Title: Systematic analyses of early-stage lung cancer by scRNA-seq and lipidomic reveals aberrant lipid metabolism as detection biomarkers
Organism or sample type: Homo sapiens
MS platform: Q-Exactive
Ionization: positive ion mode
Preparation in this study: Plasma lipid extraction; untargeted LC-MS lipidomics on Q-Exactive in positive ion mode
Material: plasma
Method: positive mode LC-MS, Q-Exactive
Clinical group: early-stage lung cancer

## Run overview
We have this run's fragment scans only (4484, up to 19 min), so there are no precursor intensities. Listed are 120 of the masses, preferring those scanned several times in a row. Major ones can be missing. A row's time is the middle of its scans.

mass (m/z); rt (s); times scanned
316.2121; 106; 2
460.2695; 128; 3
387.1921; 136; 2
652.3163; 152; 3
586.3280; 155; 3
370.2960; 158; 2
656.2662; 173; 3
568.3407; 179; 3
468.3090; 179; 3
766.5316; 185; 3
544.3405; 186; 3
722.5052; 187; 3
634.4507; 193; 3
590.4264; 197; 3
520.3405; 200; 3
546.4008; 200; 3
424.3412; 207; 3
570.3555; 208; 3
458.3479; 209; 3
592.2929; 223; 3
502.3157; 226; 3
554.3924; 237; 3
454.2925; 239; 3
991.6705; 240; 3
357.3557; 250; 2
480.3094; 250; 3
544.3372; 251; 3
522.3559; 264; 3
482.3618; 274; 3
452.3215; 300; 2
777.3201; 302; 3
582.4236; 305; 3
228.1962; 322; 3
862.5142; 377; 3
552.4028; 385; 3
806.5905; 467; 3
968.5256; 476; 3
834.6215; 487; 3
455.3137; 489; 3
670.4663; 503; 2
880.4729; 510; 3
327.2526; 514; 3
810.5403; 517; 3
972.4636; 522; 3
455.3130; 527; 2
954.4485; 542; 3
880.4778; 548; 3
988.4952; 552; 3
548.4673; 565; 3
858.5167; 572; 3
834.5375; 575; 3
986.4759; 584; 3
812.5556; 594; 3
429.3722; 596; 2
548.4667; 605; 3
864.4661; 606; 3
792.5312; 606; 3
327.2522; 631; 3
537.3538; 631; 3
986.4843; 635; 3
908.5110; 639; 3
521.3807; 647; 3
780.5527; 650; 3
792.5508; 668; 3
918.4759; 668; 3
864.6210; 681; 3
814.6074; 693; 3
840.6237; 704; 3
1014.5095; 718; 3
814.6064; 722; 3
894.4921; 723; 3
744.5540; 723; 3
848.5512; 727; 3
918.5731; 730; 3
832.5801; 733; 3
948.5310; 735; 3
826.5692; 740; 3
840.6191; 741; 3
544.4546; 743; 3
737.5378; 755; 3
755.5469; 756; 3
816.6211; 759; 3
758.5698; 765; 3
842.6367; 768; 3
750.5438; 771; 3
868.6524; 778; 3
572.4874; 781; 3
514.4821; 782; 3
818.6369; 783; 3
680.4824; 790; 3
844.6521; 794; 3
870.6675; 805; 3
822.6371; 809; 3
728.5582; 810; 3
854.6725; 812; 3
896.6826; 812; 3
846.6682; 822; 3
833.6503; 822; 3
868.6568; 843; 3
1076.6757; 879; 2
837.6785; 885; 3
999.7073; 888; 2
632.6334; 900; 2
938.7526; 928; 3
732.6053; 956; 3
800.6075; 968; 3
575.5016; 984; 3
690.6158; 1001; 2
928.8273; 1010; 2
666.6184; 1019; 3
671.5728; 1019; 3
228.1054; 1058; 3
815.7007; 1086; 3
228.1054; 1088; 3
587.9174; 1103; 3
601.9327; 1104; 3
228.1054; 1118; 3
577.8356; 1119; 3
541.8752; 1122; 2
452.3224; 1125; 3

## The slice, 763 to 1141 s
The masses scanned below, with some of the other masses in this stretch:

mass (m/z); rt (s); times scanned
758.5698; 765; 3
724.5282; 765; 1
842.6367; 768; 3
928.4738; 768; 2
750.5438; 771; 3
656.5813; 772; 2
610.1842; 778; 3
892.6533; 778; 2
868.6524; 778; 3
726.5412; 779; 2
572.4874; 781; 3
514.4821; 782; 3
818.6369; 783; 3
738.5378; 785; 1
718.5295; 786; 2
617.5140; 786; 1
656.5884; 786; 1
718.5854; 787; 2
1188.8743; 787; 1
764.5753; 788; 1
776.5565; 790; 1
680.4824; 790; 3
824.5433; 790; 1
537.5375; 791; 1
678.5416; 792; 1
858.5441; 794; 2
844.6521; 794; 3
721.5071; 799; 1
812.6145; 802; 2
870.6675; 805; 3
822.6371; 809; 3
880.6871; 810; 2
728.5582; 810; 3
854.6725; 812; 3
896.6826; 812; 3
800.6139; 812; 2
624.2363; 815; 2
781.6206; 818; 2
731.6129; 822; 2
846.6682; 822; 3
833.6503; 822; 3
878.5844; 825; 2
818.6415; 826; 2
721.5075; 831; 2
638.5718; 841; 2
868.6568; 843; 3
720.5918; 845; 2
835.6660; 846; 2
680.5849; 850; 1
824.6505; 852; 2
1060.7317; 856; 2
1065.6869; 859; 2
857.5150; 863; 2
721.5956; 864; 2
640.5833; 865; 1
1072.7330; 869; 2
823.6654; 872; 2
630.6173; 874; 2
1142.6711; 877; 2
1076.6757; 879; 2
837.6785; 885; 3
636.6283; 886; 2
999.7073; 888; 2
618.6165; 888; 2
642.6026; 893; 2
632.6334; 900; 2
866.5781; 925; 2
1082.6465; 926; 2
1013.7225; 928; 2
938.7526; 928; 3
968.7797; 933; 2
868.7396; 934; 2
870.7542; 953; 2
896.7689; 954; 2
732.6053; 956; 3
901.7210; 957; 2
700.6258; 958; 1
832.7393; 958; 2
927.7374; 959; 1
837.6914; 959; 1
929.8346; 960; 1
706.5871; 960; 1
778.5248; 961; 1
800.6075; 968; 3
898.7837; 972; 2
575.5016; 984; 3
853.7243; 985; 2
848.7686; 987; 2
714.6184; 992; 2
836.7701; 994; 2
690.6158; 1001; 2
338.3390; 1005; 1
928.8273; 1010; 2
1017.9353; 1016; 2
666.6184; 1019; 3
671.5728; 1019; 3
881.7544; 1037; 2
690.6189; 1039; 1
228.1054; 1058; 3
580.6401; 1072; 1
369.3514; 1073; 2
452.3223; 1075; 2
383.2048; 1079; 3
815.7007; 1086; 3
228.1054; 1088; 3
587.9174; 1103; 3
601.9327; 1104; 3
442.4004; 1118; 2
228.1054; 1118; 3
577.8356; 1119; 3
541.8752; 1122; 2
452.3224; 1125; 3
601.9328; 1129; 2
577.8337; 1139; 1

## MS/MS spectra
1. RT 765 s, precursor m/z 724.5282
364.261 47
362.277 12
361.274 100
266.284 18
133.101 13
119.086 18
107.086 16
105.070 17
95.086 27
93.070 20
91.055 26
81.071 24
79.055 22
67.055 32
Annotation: A weak lead: PE O-36:5, C41H74NO7P, [M+H]+.

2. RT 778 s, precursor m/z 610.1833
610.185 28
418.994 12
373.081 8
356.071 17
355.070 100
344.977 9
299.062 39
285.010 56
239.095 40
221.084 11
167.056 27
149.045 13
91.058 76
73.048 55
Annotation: Likely siloxane background ion.

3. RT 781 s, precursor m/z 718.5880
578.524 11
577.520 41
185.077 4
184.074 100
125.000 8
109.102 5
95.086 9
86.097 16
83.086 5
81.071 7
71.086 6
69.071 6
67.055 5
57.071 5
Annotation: By mass alone: 95.086 C7H11+, 86.097 C5H12N+, 81.071 C6H9+, 71.086 C5H11+, 69.071 C5H9+.

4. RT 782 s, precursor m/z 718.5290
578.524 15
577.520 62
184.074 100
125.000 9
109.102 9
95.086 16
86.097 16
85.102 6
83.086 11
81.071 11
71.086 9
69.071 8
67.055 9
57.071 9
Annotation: By mass alone: 109.102 C8H13+, 95.086 C7H11+, 86.097 C5H12N+, 83.086 C6H11+, 81.071 C6H9+.

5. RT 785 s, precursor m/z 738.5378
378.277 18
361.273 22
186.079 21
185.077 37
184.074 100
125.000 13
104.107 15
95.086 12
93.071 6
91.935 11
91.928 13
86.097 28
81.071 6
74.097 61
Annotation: Best ion formula, uncertain: C42H77NO7P+. Likely class: Glycerophospholipids. This scan alone may not settle the call.

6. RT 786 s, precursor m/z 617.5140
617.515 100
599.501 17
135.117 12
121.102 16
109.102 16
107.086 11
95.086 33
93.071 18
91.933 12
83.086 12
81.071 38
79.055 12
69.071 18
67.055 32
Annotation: Best ion formula, uncertain: C39H69O5+.

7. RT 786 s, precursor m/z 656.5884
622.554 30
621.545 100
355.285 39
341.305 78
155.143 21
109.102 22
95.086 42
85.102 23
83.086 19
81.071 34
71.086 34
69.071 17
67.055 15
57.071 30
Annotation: Best ion formula, uncertain: C39H78NO6+.

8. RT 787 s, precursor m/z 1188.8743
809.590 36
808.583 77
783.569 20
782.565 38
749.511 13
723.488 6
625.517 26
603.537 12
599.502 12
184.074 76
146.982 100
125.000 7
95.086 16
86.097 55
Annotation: By mass alone: 95.086 C7H11+, 86.097 C5H12N+.

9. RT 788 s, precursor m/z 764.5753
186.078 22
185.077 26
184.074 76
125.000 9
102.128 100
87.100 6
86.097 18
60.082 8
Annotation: By mass alone: 102.128 C6H16N+, 86.097 C5H12N+, 60.082 C3H10N+.

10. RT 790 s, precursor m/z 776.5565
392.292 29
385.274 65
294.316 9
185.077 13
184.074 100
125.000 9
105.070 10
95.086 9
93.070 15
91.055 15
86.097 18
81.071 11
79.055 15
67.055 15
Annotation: Best ion formula, uncertain: C45H79NO7P+. Likely class: Glycerophospholipids.

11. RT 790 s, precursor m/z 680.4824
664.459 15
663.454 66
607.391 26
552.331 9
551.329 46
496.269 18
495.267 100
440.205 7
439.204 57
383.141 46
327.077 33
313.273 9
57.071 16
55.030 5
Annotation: Likely Tris(2,4-di-tert-butylphenyl)phosphate, CC(C)(C)c1ccc(OP(=O)(Oc2ccc(C(C)(C)C)cc2C(C)(C)C)Oc2ccc(C(C)(C)C)cc2C(C)(C)C)c(C(C)(C)C)c1 (C42H63O4P, [M+NH4]+). Likely class: Organic phosphoric acids and derivatives.
Chance of each structure for C42H63O4P [M+NH4]+: Tris(2,4-di-tert-butylphenyl)phosphate, CC(C)(C)c1ccc(OP(=O)(Oc2ccc(C(C)(C)C)cc2C(C)(C)C)Oc2ccc(C(C)(C)C)cc2C(C)(C)C)c(C(C)(C)C)c1: 0.85; other: 0.15

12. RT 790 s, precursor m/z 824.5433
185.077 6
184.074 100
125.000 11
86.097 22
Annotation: Best ion formula, uncertain: C45H79NO10P+.

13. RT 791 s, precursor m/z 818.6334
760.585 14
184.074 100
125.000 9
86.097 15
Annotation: Best ion formula, uncertain: C47H90NNaO6P+. This ion alone may not settle the call.

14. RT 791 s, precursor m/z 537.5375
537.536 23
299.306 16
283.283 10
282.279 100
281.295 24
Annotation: Likely N-[2-(hexadecanoylamino)ethyl]hexadecanamide, CCCCCCCCCCCCCCCC(=O)NCCNC(=O)CCCCCCCCCCCCCCC or a close isomer (C34H68N2O2, [M+H]+). Likely class: Fatty Acyls.

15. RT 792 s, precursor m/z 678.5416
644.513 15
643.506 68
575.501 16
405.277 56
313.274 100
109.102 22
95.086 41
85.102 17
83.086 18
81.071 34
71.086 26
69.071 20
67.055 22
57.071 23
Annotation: Losses from the precursor: H2O + NH3 to 643.506. By mass alone: 95.086 C7H11+, 81.071 C6H9+, 71.086 C5H11+, 67.055 C5H7+, 57.071 C4H9+.

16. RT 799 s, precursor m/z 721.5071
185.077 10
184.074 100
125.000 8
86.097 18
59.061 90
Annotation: Best ion formula, uncertain: C44H70N2O4P+. This ion alone may not settle the call.

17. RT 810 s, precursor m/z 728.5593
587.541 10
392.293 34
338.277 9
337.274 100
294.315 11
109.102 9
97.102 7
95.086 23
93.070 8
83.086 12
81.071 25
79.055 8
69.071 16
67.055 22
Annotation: C41H79NO7P+; most likely C41H78NO7P as [M+H]+. No structure assigned. Likely class: Glycerophospholipids.

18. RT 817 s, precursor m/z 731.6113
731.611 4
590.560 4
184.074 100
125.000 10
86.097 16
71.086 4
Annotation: Ion formula C41H84N2O6P+; adduct and structure open.

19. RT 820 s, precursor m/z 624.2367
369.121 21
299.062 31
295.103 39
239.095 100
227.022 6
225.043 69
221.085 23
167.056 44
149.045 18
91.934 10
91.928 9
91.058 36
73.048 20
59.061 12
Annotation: Likely siloxane background ion.

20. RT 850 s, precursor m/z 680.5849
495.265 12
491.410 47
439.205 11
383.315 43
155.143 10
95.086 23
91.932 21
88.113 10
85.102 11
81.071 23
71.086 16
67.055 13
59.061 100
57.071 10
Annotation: Lipid: TG 38:2 (C41H74O6, [M+NH4]+).

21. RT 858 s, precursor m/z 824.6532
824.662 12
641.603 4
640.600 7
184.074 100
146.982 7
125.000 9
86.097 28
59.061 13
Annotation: C48H91NO7P+; most likely C48H90NO7P as [M+H]+. No structure assigned.

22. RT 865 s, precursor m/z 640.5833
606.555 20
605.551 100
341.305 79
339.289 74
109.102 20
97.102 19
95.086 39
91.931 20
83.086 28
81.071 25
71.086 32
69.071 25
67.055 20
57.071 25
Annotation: C39H78NO5+; most likely C39H74O5 as [M+NH4]+. No structure assigned. Likely class: Glycerolipids.

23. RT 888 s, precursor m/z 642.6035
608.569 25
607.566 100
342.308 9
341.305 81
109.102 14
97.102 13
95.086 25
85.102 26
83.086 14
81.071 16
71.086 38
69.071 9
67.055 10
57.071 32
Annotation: Ion formula C39H80NO5+; adduct and structure open. Likely class: Glycerolipids.

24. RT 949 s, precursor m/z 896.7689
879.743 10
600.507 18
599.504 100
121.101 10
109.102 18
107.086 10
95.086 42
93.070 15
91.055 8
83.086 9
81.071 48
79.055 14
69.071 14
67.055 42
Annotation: triacylglycerol; TG 54:6; C57H98O6; [M+NH4]+.

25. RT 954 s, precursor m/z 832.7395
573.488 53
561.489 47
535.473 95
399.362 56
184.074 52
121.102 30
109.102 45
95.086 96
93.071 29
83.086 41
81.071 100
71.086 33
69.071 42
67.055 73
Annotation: Level 3: TG 49:3 | C52H94O6 | [M+NH4]+.

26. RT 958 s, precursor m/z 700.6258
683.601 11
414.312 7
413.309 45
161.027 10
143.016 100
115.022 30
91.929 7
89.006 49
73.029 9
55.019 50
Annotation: Best ion formula, uncertain: C42H86NO4S+.
Chance of each structure for C42H82O4S [M+NH4]+: CC(C)CCCCCCCCCCCCCCCOC(=O)CCSCCC(=O)OCCCCCCCCCCCCCCCC(C)C: 0.20; octadecyl 3-(3-octadecoxy-3-oxopropyl)sulfanylpropanoate, CCCCCCCCCCCCCCCCCCOC(=O)CCSCCC(=O)OCCCCCCCCCCCCCCCCCC: 0.11; CCCCCCCCC(CCCCCCCC)COC(=O)CCSCCC(=O)OCC(CCCCCCCC)CCCCCCCC: 0.07; other: 0.62

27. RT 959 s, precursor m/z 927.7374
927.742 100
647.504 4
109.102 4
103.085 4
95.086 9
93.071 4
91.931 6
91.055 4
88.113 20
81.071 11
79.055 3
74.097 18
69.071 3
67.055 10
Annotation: Best ion formula, uncertain: C59H100NaO6+.

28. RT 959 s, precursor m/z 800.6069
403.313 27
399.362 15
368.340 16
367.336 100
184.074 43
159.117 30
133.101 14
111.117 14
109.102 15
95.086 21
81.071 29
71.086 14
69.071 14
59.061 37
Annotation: By mass alone: 109.102 C8H13+, 95.086 C7H11+, 81.071 C6H9+, 71.086 C5H11+, 59.061 C2H7N2+.

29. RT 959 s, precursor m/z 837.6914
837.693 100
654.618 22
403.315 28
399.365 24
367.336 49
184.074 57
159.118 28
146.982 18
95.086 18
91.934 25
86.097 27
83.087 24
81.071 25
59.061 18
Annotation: Appears at about the same time as scan 25, and the two masses fit one molecule, C52H94O6, as [M+NH4]+ there and [M+Na]+ here. Going by this scan only: By mass alone: 159.118 C12H15+, 86.097 C5H12N+, 83.087 C6H11+, 81.071 C6H9+, 59.061 C2H7N2+.

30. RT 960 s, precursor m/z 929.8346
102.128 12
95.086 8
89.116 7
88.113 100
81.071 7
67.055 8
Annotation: By mass alone: 102.128 C6H16N+, 95.086 C7H11+, 88.113 C5H14N+, 81.071 C6H9+, 67.055 C5H7+.

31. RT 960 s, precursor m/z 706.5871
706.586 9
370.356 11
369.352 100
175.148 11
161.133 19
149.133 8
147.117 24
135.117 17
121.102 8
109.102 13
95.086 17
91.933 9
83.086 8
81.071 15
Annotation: By mass alone: 121.102 C9H13+, 109.102 C8H13+, 95.086 C7H11+, 83.086 C6H11+, 81.071 C6H9+.

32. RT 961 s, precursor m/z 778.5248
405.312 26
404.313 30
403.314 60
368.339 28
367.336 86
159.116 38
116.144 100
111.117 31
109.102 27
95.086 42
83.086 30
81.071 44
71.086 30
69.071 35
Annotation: By mass alone: 116.144 C7H18N+, 111.117 C8H15+, 95.086 C7H11+, 81.071 C6H9+, 69.071 C5H9+.

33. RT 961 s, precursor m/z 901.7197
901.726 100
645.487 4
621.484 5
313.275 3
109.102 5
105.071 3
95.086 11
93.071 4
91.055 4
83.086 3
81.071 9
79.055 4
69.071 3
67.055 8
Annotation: This mass peaks at the same time as that of scan 24, and together they fit one molecule, C57H98O6, as [M+NH4]+ there and [M+Na]+ here. So this ion is probably C57H98NaO6+.

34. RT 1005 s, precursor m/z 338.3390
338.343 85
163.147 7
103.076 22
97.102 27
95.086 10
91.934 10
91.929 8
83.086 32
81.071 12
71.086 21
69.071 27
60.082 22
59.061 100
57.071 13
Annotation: Ion formula C22H44NO+; adduct and structure open. May be an in-source fragment.

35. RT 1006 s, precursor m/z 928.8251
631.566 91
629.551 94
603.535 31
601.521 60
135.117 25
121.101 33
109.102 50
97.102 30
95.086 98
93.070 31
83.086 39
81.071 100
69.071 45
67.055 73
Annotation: C59H110NO6+; most likely C59H106O6 as [M+NH4]+. No structure assigned. Likely class: Glycerolipids.

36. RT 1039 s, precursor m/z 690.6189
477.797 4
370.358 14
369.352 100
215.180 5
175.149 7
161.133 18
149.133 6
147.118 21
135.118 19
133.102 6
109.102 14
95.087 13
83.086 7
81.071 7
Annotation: Ion formula C45H81NNaO2+; adduct and structure open. This ion alone may not settle the call.

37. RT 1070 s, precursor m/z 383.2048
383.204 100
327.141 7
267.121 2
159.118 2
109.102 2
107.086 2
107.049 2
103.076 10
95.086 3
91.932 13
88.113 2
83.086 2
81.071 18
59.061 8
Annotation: Likely Tributyl citrate, CCCCOC(=O)CC(O)(CC(=O)OCCCC)C(=O)OCCCC (C18H32O7, [M+Na]+). This scan alone may not settle the call.
Chance of each structure for C18H32O7 [M+Na]+: Tributyl citrate, CCCCOC(=O)CC(O)(CC(=O)OCCCC)C(=O)OCCCC: 0.74; other: 0.26

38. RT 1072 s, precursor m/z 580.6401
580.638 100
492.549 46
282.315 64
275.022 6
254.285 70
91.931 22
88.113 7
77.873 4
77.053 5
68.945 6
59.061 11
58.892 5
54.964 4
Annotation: Ion formula C39H82NO+; adduct and structure open. Likely class: Organonitrogen compounds.

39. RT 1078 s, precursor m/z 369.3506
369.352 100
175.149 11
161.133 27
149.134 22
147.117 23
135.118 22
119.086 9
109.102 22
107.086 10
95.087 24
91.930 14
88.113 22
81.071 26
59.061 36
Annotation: Best ion formula, uncertain: C27H45+. Likely class: Steroids and steroid derivatives.

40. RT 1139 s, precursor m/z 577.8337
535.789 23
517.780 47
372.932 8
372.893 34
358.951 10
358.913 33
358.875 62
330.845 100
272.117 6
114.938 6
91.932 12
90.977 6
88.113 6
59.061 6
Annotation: Likely inorganic or metal-containing ion.

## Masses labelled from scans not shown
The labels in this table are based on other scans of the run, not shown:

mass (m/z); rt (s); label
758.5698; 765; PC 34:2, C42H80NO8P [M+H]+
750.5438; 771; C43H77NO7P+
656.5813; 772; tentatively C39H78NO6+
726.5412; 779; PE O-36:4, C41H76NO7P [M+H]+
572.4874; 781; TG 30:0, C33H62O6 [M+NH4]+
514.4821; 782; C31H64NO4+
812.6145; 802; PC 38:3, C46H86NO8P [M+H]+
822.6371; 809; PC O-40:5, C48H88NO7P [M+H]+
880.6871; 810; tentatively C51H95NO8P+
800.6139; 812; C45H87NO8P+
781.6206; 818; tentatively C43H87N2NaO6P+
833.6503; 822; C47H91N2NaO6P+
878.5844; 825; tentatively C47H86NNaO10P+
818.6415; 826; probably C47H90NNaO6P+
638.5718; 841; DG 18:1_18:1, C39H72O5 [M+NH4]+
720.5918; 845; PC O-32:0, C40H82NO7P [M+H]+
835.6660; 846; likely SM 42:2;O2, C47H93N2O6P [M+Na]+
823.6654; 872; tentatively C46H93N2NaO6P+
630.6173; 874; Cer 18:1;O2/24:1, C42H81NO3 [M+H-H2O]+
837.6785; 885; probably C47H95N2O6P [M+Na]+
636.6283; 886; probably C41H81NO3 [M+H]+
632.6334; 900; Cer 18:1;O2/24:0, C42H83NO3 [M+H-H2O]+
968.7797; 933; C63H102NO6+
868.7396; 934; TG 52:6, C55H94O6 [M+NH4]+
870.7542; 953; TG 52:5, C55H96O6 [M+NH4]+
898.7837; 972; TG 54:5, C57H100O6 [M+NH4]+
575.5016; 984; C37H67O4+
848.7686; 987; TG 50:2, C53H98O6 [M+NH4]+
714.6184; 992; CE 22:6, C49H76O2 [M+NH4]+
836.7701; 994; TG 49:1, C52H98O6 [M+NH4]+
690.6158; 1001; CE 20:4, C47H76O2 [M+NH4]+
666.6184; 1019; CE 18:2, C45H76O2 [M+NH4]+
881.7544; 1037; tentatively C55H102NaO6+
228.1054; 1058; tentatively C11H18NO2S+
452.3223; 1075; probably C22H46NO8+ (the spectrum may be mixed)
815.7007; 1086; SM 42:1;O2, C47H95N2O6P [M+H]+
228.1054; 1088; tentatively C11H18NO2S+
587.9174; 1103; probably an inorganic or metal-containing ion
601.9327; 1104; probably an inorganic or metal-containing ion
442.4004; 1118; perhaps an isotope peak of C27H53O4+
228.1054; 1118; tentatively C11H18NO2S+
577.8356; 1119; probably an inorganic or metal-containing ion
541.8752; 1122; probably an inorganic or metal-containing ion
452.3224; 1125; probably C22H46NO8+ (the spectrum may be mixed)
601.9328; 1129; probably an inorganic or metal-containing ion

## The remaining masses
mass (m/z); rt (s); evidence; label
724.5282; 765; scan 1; tentatively PE O-36:5, C41H74NO7P [M+H]+
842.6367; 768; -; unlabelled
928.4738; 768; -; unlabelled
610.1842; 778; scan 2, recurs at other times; probably a siloxane background ion (perhaps background, or a peak's tail)
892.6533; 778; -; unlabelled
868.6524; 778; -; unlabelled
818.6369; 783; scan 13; tentatively C47H90NNaO6P+
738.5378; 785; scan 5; tentatively C42H77NO7P+
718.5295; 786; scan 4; unlabelled
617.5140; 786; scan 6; tentatively C39H69O5+
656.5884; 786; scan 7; tentatively C39H78NO6+
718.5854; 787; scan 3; unlabelled
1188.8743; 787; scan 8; unlabelled
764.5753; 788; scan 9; unlabelled
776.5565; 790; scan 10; tentatively C45H79NO7P+
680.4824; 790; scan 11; likely Tris(2,4-di-tert-butylphenyl)phosphate, C42H63O4P [M+NH4]+, usually a lab contaminant
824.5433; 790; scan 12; tentatively C45H79NO10P+
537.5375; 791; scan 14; likely N-[2-(hexadecanoylamino)ethyl]hexadecanamide or an isomer, C34H68N2O2 [M+H]+, usually a lab contaminant
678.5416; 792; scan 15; unlabelled
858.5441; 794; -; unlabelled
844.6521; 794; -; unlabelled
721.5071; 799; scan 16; tentatively C44H70N2O4P+
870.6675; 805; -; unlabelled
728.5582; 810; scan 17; probably C41H78NO7P [M+H]+
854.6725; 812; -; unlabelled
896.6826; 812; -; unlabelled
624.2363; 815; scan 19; probably a siloxane background ion
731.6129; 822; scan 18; C41H84N2O6P+
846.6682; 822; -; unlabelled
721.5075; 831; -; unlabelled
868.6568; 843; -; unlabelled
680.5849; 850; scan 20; TG 38:2, C41H74O6 [M+NH4]+
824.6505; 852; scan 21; probably C48H90NO7P [M+H]+
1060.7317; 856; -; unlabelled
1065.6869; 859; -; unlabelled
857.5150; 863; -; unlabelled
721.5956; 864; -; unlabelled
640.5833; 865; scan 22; probably C39H74O5 [M+NH4]+
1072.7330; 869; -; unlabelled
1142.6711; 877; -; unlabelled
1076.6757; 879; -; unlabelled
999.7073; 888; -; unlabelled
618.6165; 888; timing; probably [M+H-H2O]+ of the molecule that gives 636.6283 (C41H81NO3)
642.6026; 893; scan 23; C39H80NO5+
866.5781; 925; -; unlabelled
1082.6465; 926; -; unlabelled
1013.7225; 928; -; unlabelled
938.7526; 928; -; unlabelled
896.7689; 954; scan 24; TG 54:6, C57H98O6 [M+NH4]+
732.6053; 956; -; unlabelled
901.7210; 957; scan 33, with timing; probably [M+Na]+ of the molecule that gives 896.7689 (TG 54:6)
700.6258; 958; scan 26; tentatively C42H86NO4S+
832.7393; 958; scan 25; TG 49:3, C52H94O6 [M+NH4]+
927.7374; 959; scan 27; tentatively C59H100NaO6+
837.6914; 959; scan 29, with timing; probably [M+Na]+ of the molecule that gives 832.7393 (TG 49:3)
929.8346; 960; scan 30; unlabelled
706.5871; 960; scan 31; unlabelled
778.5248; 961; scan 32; unlabelled
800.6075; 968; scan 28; unlabelled
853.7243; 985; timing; probably [M+Na]+ of the molecule that gives 848.7686 (TG 50:2)
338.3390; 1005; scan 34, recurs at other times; C22H44NO+ (perhaps background, or a peak's tail)
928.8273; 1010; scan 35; probably C59H106O6 [M+NH4]+
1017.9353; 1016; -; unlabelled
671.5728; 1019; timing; probably [M+Na]+ of the molecule that gives 666.6184 (CE 18:2)
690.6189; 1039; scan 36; probably C45H81NNaO2+
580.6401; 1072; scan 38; C39H82NO+
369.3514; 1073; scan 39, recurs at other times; tentatively C27H45+ (perhaps background, or a peak's tail)
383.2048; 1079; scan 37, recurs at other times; likely Tributyl citrate, C18H32O7 [M+Na]+, usually a lab contaminant (perhaps background, or a peak's tail)
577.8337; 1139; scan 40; probably an inorganic or metal-containing ion

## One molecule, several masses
- At 886 s, 2 masses probably come from one molecule, C41H81NO3: 636.6283 [M+H]+ and 618.6165 [M+H-H2O]+.
- At 954 s, 2 masses probably come from one molecule, TG 54:6 (C57H98O6): 896.7689 [M+NH4]+ and 901.7210 [M+Na]+.
- At 958 s, 2 masses probably come from one molecule, TG 49:3 (C52H94O6): 832.7393 [M+NH4]+ and 837.6914 [M+Na]+.
- At 987 s, 2 masses probably come from one molecule, TG 50:2 (C53H98O6): 848.7686 [M+NH4]+ and 853.7243 [M+Na]+.
- At 1019 s, 2 masses probably come from one molecule, CE 18:2 (C45H76O2): 666.6184 [M+NH4]+ and 671.5728 [M+Na]+.